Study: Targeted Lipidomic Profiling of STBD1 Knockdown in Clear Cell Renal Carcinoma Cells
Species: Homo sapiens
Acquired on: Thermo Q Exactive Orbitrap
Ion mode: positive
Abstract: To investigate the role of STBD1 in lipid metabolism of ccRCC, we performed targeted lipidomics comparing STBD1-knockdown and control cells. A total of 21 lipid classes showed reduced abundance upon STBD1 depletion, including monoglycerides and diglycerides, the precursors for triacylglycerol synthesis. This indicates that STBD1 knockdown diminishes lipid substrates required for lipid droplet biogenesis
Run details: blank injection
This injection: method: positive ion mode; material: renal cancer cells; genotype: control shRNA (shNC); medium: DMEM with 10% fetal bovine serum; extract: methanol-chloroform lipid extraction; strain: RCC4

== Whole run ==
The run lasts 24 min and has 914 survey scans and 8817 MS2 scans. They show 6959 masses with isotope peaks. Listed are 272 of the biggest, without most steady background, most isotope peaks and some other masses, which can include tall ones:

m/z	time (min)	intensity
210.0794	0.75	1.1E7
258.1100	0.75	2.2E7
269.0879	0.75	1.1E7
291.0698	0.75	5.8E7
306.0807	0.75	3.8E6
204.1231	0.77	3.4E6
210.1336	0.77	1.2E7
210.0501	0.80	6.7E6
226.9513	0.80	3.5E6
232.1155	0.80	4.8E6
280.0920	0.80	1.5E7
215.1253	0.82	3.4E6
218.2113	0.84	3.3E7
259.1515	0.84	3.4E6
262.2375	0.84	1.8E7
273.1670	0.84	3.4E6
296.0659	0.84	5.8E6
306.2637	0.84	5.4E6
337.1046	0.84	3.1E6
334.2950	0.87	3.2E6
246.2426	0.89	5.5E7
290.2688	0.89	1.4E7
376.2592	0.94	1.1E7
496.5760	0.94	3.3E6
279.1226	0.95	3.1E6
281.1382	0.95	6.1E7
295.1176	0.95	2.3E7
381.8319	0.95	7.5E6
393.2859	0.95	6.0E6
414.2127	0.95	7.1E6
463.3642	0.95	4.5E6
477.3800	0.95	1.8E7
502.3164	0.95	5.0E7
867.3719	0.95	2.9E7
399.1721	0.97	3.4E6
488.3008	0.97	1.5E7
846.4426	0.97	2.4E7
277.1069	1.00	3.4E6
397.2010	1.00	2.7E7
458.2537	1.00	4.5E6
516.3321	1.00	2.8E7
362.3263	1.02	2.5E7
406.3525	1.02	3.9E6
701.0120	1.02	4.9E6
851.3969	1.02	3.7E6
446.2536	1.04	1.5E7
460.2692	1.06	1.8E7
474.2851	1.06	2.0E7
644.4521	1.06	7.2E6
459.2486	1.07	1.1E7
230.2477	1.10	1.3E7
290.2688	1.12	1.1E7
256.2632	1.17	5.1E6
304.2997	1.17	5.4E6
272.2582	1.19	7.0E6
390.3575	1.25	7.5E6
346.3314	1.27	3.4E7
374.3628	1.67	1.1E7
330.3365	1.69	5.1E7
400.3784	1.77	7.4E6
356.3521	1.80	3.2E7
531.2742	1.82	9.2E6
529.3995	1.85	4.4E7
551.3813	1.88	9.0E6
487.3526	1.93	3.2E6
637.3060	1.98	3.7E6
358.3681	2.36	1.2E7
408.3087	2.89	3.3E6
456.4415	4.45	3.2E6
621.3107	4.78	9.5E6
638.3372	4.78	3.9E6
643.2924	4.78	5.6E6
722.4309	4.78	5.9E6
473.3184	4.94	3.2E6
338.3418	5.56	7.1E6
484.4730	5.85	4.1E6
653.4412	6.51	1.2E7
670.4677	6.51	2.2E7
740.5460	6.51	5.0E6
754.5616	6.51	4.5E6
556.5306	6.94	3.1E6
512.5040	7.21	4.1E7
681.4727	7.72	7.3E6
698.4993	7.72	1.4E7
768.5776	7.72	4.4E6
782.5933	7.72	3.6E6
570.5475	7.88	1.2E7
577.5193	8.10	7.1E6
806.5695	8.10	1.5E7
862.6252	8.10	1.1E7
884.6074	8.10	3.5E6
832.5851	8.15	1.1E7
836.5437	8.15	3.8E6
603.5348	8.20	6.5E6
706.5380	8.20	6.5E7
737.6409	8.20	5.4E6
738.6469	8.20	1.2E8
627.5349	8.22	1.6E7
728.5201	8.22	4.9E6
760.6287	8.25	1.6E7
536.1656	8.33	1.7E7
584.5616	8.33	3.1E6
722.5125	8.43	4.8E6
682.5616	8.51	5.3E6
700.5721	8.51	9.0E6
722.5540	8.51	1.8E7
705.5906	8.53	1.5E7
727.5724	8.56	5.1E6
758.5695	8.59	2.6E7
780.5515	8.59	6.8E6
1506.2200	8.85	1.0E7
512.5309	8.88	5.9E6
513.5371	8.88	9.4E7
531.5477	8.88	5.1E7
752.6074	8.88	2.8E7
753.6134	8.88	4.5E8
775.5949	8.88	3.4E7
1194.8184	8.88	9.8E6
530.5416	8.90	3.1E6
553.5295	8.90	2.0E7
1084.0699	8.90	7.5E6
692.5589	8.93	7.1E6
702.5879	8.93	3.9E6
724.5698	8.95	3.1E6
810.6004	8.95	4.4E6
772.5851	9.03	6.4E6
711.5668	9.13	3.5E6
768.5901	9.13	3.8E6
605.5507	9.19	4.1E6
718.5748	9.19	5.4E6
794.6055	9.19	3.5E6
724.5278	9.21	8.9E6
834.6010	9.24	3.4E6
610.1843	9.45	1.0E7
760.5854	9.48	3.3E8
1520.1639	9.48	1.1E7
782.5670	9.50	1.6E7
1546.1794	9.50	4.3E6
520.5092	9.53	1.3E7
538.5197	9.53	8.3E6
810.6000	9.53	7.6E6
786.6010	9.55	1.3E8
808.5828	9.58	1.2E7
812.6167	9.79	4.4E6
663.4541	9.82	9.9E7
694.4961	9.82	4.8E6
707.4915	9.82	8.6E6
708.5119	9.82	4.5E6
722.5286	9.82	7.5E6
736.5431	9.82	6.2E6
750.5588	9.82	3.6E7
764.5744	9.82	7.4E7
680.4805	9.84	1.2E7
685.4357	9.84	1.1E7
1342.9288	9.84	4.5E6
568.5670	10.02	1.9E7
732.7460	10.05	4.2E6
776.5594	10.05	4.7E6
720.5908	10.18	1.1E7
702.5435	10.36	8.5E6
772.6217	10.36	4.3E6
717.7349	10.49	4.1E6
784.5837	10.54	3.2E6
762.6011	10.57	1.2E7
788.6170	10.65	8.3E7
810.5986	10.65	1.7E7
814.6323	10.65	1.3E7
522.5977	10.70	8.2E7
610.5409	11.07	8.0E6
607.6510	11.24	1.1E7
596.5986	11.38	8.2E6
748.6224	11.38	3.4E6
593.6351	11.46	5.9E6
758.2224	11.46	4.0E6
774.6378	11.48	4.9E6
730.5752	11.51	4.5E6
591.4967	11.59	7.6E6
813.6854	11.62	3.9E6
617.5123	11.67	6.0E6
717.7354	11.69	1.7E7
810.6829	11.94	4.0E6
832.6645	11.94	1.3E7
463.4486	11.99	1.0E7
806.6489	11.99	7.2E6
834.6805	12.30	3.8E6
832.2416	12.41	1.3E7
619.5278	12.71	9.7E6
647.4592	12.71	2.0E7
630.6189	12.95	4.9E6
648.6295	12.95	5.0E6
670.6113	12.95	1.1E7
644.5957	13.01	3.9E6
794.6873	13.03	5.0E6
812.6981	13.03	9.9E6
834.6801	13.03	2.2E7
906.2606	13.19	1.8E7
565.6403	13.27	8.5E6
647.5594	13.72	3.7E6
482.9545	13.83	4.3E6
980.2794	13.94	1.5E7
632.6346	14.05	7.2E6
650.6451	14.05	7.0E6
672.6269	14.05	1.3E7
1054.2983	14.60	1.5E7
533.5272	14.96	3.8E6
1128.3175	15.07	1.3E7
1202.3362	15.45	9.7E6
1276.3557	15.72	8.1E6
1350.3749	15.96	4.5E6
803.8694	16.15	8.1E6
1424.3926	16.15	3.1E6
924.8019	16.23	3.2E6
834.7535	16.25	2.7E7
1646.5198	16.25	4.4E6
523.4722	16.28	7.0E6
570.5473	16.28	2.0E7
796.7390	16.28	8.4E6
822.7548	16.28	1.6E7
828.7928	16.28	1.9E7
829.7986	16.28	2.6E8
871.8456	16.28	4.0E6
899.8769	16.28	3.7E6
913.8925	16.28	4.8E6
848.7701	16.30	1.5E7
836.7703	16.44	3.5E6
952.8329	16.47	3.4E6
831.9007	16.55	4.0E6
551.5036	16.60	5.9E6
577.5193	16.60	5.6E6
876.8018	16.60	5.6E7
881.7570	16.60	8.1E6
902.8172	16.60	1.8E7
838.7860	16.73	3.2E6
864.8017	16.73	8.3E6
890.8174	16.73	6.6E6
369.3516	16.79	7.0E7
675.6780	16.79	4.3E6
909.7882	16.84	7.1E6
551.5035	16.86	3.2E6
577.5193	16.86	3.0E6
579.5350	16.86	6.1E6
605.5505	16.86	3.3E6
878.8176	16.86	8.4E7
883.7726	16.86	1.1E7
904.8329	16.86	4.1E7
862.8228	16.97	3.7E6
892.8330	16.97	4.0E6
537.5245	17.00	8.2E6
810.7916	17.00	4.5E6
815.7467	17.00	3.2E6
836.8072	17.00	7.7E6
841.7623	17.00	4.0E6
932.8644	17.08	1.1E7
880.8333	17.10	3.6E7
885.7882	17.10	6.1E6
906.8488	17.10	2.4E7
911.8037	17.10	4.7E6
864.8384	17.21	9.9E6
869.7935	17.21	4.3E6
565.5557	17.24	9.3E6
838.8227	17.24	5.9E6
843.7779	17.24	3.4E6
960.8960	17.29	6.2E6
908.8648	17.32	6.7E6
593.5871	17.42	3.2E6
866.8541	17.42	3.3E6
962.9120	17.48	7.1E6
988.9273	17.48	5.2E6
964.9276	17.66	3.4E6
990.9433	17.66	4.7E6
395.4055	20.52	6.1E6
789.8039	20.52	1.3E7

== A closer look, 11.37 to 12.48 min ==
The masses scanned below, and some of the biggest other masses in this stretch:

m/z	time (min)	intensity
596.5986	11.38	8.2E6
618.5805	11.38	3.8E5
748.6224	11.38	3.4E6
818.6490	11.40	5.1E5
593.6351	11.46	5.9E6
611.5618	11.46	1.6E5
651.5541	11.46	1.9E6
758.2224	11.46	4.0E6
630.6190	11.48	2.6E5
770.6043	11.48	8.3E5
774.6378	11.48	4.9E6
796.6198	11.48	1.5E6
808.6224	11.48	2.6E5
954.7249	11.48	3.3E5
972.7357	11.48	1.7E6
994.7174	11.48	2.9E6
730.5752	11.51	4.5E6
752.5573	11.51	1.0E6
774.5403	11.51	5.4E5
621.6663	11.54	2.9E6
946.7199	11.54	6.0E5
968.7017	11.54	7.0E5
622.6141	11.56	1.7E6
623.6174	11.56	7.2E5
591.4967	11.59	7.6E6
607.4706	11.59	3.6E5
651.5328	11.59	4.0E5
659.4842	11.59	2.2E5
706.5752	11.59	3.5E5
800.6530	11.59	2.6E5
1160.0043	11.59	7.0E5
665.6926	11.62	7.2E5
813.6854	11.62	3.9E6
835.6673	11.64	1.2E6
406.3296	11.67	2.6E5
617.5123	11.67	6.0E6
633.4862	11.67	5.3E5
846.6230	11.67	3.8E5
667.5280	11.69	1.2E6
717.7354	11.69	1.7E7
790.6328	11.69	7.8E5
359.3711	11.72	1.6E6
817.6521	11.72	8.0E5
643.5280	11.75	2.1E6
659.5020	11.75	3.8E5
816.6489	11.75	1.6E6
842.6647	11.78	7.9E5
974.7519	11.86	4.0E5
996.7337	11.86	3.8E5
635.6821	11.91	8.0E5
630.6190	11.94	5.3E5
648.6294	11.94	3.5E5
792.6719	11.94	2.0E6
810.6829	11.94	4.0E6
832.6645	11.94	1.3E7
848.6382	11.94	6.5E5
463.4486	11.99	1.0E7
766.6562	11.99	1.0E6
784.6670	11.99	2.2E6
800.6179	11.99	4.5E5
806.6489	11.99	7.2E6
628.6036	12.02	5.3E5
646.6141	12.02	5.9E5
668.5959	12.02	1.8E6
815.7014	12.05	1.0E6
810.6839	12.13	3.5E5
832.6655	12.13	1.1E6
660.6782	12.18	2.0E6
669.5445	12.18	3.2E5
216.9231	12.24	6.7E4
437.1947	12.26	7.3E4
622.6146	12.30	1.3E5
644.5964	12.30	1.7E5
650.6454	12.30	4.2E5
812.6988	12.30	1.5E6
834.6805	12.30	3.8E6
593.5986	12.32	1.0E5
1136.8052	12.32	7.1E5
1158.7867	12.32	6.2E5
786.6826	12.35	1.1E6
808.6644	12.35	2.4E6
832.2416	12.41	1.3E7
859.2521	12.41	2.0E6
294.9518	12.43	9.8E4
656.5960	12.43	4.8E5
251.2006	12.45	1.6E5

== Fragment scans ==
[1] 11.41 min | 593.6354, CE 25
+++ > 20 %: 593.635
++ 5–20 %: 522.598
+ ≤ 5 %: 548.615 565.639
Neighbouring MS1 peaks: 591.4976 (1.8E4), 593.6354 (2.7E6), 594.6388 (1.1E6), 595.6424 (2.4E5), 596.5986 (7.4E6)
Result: Tentative composition C39H81N2O+.

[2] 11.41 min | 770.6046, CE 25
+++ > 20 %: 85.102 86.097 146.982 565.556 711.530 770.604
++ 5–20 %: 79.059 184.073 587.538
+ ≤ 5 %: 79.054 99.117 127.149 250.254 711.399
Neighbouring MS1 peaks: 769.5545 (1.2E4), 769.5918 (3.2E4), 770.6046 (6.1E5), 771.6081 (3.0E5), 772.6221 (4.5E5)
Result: The ion is C42H86NNaO7P+. This ion alone may not settle the call.

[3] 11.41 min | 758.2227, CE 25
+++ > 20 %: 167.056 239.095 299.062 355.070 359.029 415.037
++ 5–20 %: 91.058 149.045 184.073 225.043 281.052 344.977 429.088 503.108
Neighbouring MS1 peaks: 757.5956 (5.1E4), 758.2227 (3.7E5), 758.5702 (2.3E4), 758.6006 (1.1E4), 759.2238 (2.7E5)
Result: Likely siloxane background ion.

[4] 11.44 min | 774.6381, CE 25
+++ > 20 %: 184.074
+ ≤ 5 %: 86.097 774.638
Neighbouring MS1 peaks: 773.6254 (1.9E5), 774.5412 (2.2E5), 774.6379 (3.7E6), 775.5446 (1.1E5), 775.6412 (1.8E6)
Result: [M+H]+ of PC O-36:1, C44H88NO7P.
Peak formulas, by exact mass: 86.097 C5H12N+; 184.074 C5H15NO4P+; 774.638 C44H89NO7P+ precursor

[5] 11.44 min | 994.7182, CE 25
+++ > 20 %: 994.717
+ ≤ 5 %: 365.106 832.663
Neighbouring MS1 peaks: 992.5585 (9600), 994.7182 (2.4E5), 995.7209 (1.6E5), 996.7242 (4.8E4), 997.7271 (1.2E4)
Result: The ion is C54H101NNaO13+.

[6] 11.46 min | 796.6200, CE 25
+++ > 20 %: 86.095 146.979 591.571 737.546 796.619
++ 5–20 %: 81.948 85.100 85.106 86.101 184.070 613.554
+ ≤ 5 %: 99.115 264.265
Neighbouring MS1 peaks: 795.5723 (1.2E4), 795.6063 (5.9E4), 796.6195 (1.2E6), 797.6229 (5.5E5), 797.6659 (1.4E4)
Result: Elutes with scan 4, and the two masses fit one molecule, C44H88NO7P, as [M+H]+ there and [M+Na]+ here. So this ion is probably C44H88NNaO7P+.

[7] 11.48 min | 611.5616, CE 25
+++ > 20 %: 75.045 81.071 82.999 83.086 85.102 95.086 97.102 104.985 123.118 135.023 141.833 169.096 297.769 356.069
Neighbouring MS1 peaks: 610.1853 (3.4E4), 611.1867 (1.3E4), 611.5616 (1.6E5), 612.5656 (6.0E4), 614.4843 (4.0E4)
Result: Likely formula C38H74O5 ([M+H]+, ion C38H75O5+).
Peak formulas, by exact mass: 75.045 C3H7O2+; 81.071 C6H9+; 83.086 C6H11+; 85.102 C6H13+; 95.086 C7H11+; 97.102 C7H13+; 123.118 C9H15+

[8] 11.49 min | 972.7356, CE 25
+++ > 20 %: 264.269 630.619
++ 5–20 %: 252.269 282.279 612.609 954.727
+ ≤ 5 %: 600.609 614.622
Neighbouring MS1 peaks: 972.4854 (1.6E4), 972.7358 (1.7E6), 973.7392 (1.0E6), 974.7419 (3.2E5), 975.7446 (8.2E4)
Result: The ion is C54H102NO13+.

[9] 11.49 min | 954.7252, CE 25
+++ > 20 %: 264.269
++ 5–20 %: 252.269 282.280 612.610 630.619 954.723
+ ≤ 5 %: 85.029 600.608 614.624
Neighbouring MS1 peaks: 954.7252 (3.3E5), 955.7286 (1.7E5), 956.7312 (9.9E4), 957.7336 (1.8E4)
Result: Comes out with scan 8, and the two masses fit one molecule, C54H101NO13, as [M+H]+ there and [M+H-H2O]+ here. The ion is then C54H100NO12+.

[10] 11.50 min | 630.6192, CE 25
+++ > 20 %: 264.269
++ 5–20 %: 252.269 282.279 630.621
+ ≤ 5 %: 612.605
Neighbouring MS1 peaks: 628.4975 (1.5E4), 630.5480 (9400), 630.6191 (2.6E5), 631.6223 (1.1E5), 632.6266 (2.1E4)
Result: The ion is C42H80NO2+.

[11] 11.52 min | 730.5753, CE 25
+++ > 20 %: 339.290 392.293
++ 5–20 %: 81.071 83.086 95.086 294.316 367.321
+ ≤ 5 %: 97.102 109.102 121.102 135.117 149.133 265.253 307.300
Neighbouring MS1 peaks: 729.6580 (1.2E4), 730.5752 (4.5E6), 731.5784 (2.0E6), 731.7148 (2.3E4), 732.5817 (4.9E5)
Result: The ion is C41H81NO7P+.

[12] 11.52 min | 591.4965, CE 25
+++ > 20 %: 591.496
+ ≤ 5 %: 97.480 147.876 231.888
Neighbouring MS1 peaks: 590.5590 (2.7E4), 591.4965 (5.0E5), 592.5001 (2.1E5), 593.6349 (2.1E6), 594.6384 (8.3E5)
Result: The ion is C35H68NaO5+. This scan alone may not settle the call.

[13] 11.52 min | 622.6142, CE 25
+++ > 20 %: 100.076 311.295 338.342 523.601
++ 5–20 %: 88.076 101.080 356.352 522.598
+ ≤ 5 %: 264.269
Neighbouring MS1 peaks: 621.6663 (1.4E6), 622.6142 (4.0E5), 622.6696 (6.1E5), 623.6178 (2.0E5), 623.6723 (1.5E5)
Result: The ion is C40H80NO3+. The spectrum may be mixed.

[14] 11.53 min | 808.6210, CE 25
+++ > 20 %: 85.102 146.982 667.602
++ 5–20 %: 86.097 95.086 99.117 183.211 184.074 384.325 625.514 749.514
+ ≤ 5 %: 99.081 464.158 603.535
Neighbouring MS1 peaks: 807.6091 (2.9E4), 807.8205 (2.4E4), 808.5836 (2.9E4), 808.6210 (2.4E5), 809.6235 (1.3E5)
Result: By mass alone: 99.117 C7H15+, 95.086 C7H11+, 86.097 C5H12N+, 85.102 C6H13+.

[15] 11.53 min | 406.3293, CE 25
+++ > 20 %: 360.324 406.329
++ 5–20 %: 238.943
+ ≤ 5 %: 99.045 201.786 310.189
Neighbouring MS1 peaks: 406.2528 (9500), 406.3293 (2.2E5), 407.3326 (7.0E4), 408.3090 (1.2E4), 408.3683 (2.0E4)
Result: Tentative composition C23H45NNaO3+. This scan alone may not settle the call.

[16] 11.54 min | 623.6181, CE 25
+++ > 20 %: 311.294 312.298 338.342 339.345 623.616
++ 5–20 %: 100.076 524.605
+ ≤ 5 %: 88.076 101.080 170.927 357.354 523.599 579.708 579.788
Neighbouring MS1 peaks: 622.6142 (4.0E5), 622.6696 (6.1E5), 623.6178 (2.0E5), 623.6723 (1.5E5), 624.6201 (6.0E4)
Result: The ion is C40H80NO3+. What was isolated is the M+1 isotope of that ion.

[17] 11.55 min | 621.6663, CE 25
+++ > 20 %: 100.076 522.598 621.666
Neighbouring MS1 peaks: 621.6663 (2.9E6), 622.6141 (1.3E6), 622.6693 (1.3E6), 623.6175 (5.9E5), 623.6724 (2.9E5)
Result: Tentative composition C41H85N2O+.

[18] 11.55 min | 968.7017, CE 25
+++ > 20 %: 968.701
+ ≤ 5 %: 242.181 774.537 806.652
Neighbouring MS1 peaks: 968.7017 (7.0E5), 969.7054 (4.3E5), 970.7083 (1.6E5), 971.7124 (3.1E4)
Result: Tentative composition C52H99NNaO13+. This scan alone may not settle the call.
Peak formulas, by exact mass: 774.537 C39H77NNaO12+; 806.652 C46H89NNaO8+; 968.701 C52H99NNaO13+ precursor

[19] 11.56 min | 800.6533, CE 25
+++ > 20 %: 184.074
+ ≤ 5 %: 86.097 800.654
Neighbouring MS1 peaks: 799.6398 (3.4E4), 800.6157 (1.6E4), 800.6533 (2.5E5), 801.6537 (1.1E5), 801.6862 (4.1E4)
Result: Likely the lipid PC O-38:2 (C46H90NO7P, [M+H]+).
Peak formulas, by exact mass: 184.074 C5H15NO4P+; 800.654 C46H91NO7P+ precursor

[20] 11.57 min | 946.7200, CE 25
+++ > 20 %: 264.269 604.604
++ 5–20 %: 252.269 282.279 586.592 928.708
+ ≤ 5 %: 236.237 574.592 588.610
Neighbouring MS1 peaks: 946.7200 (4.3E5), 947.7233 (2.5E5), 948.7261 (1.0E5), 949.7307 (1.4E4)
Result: The ion is C52H100NO13+.

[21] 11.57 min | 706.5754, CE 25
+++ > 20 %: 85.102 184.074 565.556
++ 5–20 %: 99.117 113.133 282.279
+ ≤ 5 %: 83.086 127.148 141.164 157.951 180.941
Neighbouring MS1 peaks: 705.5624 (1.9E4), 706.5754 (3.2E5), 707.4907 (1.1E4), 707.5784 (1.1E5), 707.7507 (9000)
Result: The ion is C39H81NO7P+.

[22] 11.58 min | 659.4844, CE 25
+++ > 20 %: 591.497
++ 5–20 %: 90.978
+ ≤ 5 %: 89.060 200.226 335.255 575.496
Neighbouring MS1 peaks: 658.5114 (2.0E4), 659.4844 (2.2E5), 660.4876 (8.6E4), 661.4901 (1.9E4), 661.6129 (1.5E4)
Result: Ranked ion formulas (unconfirmed): C35H67N2O9+ 0.20.

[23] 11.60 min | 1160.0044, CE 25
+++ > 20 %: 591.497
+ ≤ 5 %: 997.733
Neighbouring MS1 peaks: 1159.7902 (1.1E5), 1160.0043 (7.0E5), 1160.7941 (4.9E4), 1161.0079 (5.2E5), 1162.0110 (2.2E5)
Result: Comes out with scan 12, and the two masses fit one molecule, C35H68O5, as [M+Na]+ there and [2M+Na]+ here. So this ion is probably C70H136NaO10+.

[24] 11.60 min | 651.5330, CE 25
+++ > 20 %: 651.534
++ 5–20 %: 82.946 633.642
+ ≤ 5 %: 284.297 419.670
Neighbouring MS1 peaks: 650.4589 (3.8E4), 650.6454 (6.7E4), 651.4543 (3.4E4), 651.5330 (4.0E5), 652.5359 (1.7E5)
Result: Likely inorganic or metal-containing ion.

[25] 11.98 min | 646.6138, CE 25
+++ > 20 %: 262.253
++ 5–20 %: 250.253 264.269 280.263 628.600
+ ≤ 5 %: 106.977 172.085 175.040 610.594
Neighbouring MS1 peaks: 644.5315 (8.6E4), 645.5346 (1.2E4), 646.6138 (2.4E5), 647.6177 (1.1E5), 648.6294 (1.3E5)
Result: The ion is C42H80NO3+.

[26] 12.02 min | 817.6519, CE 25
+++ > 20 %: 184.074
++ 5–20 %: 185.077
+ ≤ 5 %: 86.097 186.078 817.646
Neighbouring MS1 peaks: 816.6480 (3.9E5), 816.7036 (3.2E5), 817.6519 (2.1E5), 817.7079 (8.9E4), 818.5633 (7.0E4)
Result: [M+H]+ of PC 38:1, C46H90NO8P. What was isolated is the M+1 isotope of that ion.

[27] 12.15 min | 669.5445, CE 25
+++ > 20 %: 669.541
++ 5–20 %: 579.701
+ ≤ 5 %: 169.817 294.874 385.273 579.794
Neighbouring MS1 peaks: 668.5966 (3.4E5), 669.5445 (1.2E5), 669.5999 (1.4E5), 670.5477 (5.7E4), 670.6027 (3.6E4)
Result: Likely inorganic or metal-containing ion. The spectrum may be mixed.

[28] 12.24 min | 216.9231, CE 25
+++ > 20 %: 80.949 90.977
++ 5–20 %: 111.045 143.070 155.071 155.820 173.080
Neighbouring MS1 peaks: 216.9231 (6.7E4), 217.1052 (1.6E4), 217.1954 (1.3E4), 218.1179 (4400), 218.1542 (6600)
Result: Likely salt cluster ion: C2H2O4ClNa4+.

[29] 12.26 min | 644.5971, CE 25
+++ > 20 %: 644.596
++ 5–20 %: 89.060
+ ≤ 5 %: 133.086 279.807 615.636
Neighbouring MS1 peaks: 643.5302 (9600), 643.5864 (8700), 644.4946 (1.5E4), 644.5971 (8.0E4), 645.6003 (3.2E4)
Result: [M+Na]+ of Cer 40:1;O2, C40H79NO3. This ion alone may not settle the call.

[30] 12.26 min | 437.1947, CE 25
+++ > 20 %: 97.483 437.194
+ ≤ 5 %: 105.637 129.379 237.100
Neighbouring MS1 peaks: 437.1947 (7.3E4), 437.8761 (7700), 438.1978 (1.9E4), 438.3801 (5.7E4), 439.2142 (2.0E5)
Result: Tentative composition C24H30NaO6+. This ion alone may not settle the call.

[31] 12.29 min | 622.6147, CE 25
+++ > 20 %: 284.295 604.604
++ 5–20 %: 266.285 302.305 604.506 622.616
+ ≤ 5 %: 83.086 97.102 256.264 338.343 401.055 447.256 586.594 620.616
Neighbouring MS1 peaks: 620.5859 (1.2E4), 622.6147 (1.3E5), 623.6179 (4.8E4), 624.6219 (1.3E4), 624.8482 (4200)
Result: Appears at about the same time as scan 29, and together they fit one molecule, C40H79NO3, as [M+Na]+ there and [M+H]+ here. The ion is then C40H80NO3+.

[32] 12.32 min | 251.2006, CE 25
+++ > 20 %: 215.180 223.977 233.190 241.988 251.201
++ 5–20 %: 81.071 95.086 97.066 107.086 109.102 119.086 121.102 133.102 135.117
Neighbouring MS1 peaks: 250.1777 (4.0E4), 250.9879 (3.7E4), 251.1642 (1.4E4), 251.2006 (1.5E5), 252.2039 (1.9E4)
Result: The ion is C16H27O2+.
Peak formulas, by exact mass: 81.071 C6H9+; 95.086 C7H11+; 97.066 C6H9O+; 107.086 C8H11+; 109.102 C8H13+; 119.086 C9H11+; 121.102 C9H13+; 133.102 C10H13+; 135.117 C10H15+; 215.180 C16H23+; 233.190 C16H25O+; 251.201 C16H27O2+ precursor

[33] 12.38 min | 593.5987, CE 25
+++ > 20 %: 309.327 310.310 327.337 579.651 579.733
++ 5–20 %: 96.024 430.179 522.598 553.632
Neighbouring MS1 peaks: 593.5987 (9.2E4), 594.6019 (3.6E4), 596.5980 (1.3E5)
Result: The ion is C38H77N2O2+. This scan alone may not settle the call.

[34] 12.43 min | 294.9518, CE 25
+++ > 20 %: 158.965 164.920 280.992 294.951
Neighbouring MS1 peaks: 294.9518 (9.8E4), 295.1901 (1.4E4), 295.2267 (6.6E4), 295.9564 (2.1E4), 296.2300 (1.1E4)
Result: Likely inorganic or metal-containing ion. This scan alone may not settle the call.

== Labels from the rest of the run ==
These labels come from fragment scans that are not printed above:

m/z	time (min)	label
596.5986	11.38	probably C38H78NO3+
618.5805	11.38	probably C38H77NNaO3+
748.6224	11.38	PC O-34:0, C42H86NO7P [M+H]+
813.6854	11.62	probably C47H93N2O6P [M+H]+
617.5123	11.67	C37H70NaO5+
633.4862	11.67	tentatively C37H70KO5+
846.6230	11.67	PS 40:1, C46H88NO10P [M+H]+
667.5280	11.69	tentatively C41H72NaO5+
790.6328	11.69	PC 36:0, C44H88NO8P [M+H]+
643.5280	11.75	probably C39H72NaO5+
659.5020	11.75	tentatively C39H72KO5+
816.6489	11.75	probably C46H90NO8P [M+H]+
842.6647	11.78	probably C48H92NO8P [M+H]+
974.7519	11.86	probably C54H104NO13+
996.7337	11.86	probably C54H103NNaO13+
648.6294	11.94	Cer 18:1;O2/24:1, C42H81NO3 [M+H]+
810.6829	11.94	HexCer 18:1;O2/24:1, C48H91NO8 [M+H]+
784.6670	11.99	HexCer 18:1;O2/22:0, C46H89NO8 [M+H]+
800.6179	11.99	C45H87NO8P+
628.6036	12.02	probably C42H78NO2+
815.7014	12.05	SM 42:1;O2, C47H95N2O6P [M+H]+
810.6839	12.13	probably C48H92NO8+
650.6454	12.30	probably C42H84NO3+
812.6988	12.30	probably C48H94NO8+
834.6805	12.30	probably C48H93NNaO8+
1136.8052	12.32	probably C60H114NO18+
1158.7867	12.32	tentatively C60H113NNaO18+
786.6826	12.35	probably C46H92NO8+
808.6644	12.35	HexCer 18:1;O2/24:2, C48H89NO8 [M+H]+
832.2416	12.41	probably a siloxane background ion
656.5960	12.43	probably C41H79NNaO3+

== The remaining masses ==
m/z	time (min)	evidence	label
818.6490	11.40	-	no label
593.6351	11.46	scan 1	tentatively C39H81N2O+
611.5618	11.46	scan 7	probably C38H74O5 [M+H]+
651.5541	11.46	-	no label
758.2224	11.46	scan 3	probably a siloxane background ion
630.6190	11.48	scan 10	probably C42H80NO2+
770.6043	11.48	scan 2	probably C42H86NNaO7P+
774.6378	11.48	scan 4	PC O-36:1, C44H88NO7P [M+H]+
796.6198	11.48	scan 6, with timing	probably [M+Na]+ of the molecule that gives 774.6378 (PC O-36:1)
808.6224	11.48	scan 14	no label
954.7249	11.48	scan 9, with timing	probably [M+H-H2O]+ of the molecule that gives 972.7357 (C54H101NO13)
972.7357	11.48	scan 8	probably C54H102NO13+, which with 994.7174 and 954.7249 fits [M+H]+ of C54H101NO13
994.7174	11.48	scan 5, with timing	probably [M+Na]+ of the molecule that gives 972.7357 (C54H101NO13)
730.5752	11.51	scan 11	probably C41H81NO7P+, which with 752.5573 and 774.5403 fits [M+H]+ of C41H80NO7P
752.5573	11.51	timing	probably [M+Na]+ of the molecule that gives 730.5752 (C41H80NO7P)
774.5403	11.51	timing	probably [M+2Na-H]+ of the molecule that gives 730.5752 (C41H80NO7P)
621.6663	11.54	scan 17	tentatively C41H85N2O+
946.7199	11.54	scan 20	probably C52H100NO13+
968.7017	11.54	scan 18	tentatively C52H99NNaO13+
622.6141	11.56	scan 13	probably C40H80NO3+ (the spectrum may be mixed)
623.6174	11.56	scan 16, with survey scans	probably an isotope peak of 622.6141
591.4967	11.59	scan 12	probably C35H68NaO5+, which with 607.4706 and 1160.0043 fits [M+Na]+ of C35H68O5
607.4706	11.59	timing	probably [M+K]+ of the molecule that gives 591.4967 (C35H68O5)
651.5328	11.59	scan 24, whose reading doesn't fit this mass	no label
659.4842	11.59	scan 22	no label
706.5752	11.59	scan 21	probably C39H81NO7P+
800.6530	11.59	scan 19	likely PC O-38:2, C46H90NO7P [M+H]+
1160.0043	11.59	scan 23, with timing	probably [2M+Na]+ of the molecule that gives 591.4967 (C35H68O5)
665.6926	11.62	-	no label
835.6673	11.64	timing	probably [M+Na]+ of the molecule that gives 813.6854 (C47H93N2O6P)
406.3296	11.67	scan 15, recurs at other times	tentatively C23H45NNaO3+ (perhaps background, or a peak's tail)
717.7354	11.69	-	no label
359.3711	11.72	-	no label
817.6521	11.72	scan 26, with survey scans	probably an isotope peak of 816.6489
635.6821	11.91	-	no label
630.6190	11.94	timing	probably [M+H-H2O]+ of the molecule that gives 648.6294 (Cer 18:1;O2/24:1)
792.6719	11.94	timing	probably [M+H-H2O]+ of the molecule that gives 810.6829 (HexCer 18:1;O2/24:1)
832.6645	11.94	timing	probably [M+Na]+ of the molecule that gives 810.6829 (HexCer 18:1;O2/24:1)
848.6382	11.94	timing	probably [M+K]+ of the molecule that gives 810.6829 (HexCer 18:1;O2/24:1)
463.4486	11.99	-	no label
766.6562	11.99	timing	probably [M+H-H2O]+ of the molecule that gives 784.6670 (HexCer 18:1;O2/22:0)
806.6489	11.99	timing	probably [M+Na]+ of the molecule that gives 784.6670 (HexCer 18:1;O2/22:0)
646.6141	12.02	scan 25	probably C42H80NO3+
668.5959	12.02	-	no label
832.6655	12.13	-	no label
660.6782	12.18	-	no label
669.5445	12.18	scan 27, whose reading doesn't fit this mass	no label
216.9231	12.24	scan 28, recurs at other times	probably a salt cluster ion (perhaps background, or a peak's tail)
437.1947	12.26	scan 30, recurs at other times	tentatively C24H30NaO6+ (perhaps background, or a peak's tail)
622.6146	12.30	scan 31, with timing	probably [M+H]+ of the molecule that gives 644.5964 (likely Cer 40:1;O2)
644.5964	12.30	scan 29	likely Cer 40:1;O2, C40H79NO3 [M+Na]+
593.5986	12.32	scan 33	probably C38H77N2O2+
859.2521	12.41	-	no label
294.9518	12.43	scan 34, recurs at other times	probably an inorganic or metal-containing ion (perhaps background, or a peak's tail)
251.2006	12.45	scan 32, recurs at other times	C16H27O2+ (perhaps background, or a peak's tail)

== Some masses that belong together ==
- At 11.48 min, 2 masses probably come from one molecule, PC O-36:1 (C44H88NO7P): 774.6378 [M+H]+ and 796.6198 [M+Na]+.
- At 11.48 min, 3 masses probably come from one molecule, C54H101NO13: 972.7357 [M+H]+, 994.7174 [M+Na]+ and 954.7249 [M+H-H2O]+.
- At 11.51 min, 3 masses probably come from one molecule, C41H80NO7P: 730.5752 [M+H]+, 752.5573 [M+Na]+ and 774.5403 [M+2Na-H]+.
- At 11.59 min, 3 masses probably come from one molecule, C35H68O5: 591.4967 [M+Na]+, 607.4706 [M+K]+ and 1160.0043 [2M+Na]+.
- At 11.62 min, 2 masses probably come from one molecule, C47H93N2O6P: 813.6854 [M+H]+ and 835.6673 [M+Na]+.
- At 11.94 min, 4 masses probably come from one molecule, HexCer 18:1;O2/24:1 (C48H91NO8): 810.6829 [M+H]+, 832.6645 [M+Na]+, 848.6382 [M+K]+ and 792.6719 [M+H-H2O]+.
- At 11.94 min, 2 masses probably come from one molecule, Cer 18:1;O2/24:1 (C42H81NO3): 648.6294 [M+H]+ and 630.6190 [M+H-H2O]+.
- At 11.99 min, 3 masses probably come from one molecule, HexCer 18:1;O2/22:0 (C46H89NO8): 784.6670 [M+H]+, 806.6489 [M+Na]+ and 766.6562 [M+H-H2O]+.
- At 12.30 min, 2 masses probably come from one molecule, likely Cer 40:1;O2 (C40H79NO3): 644.5964 [M+Na]+ and 622.6146 [M+H]+.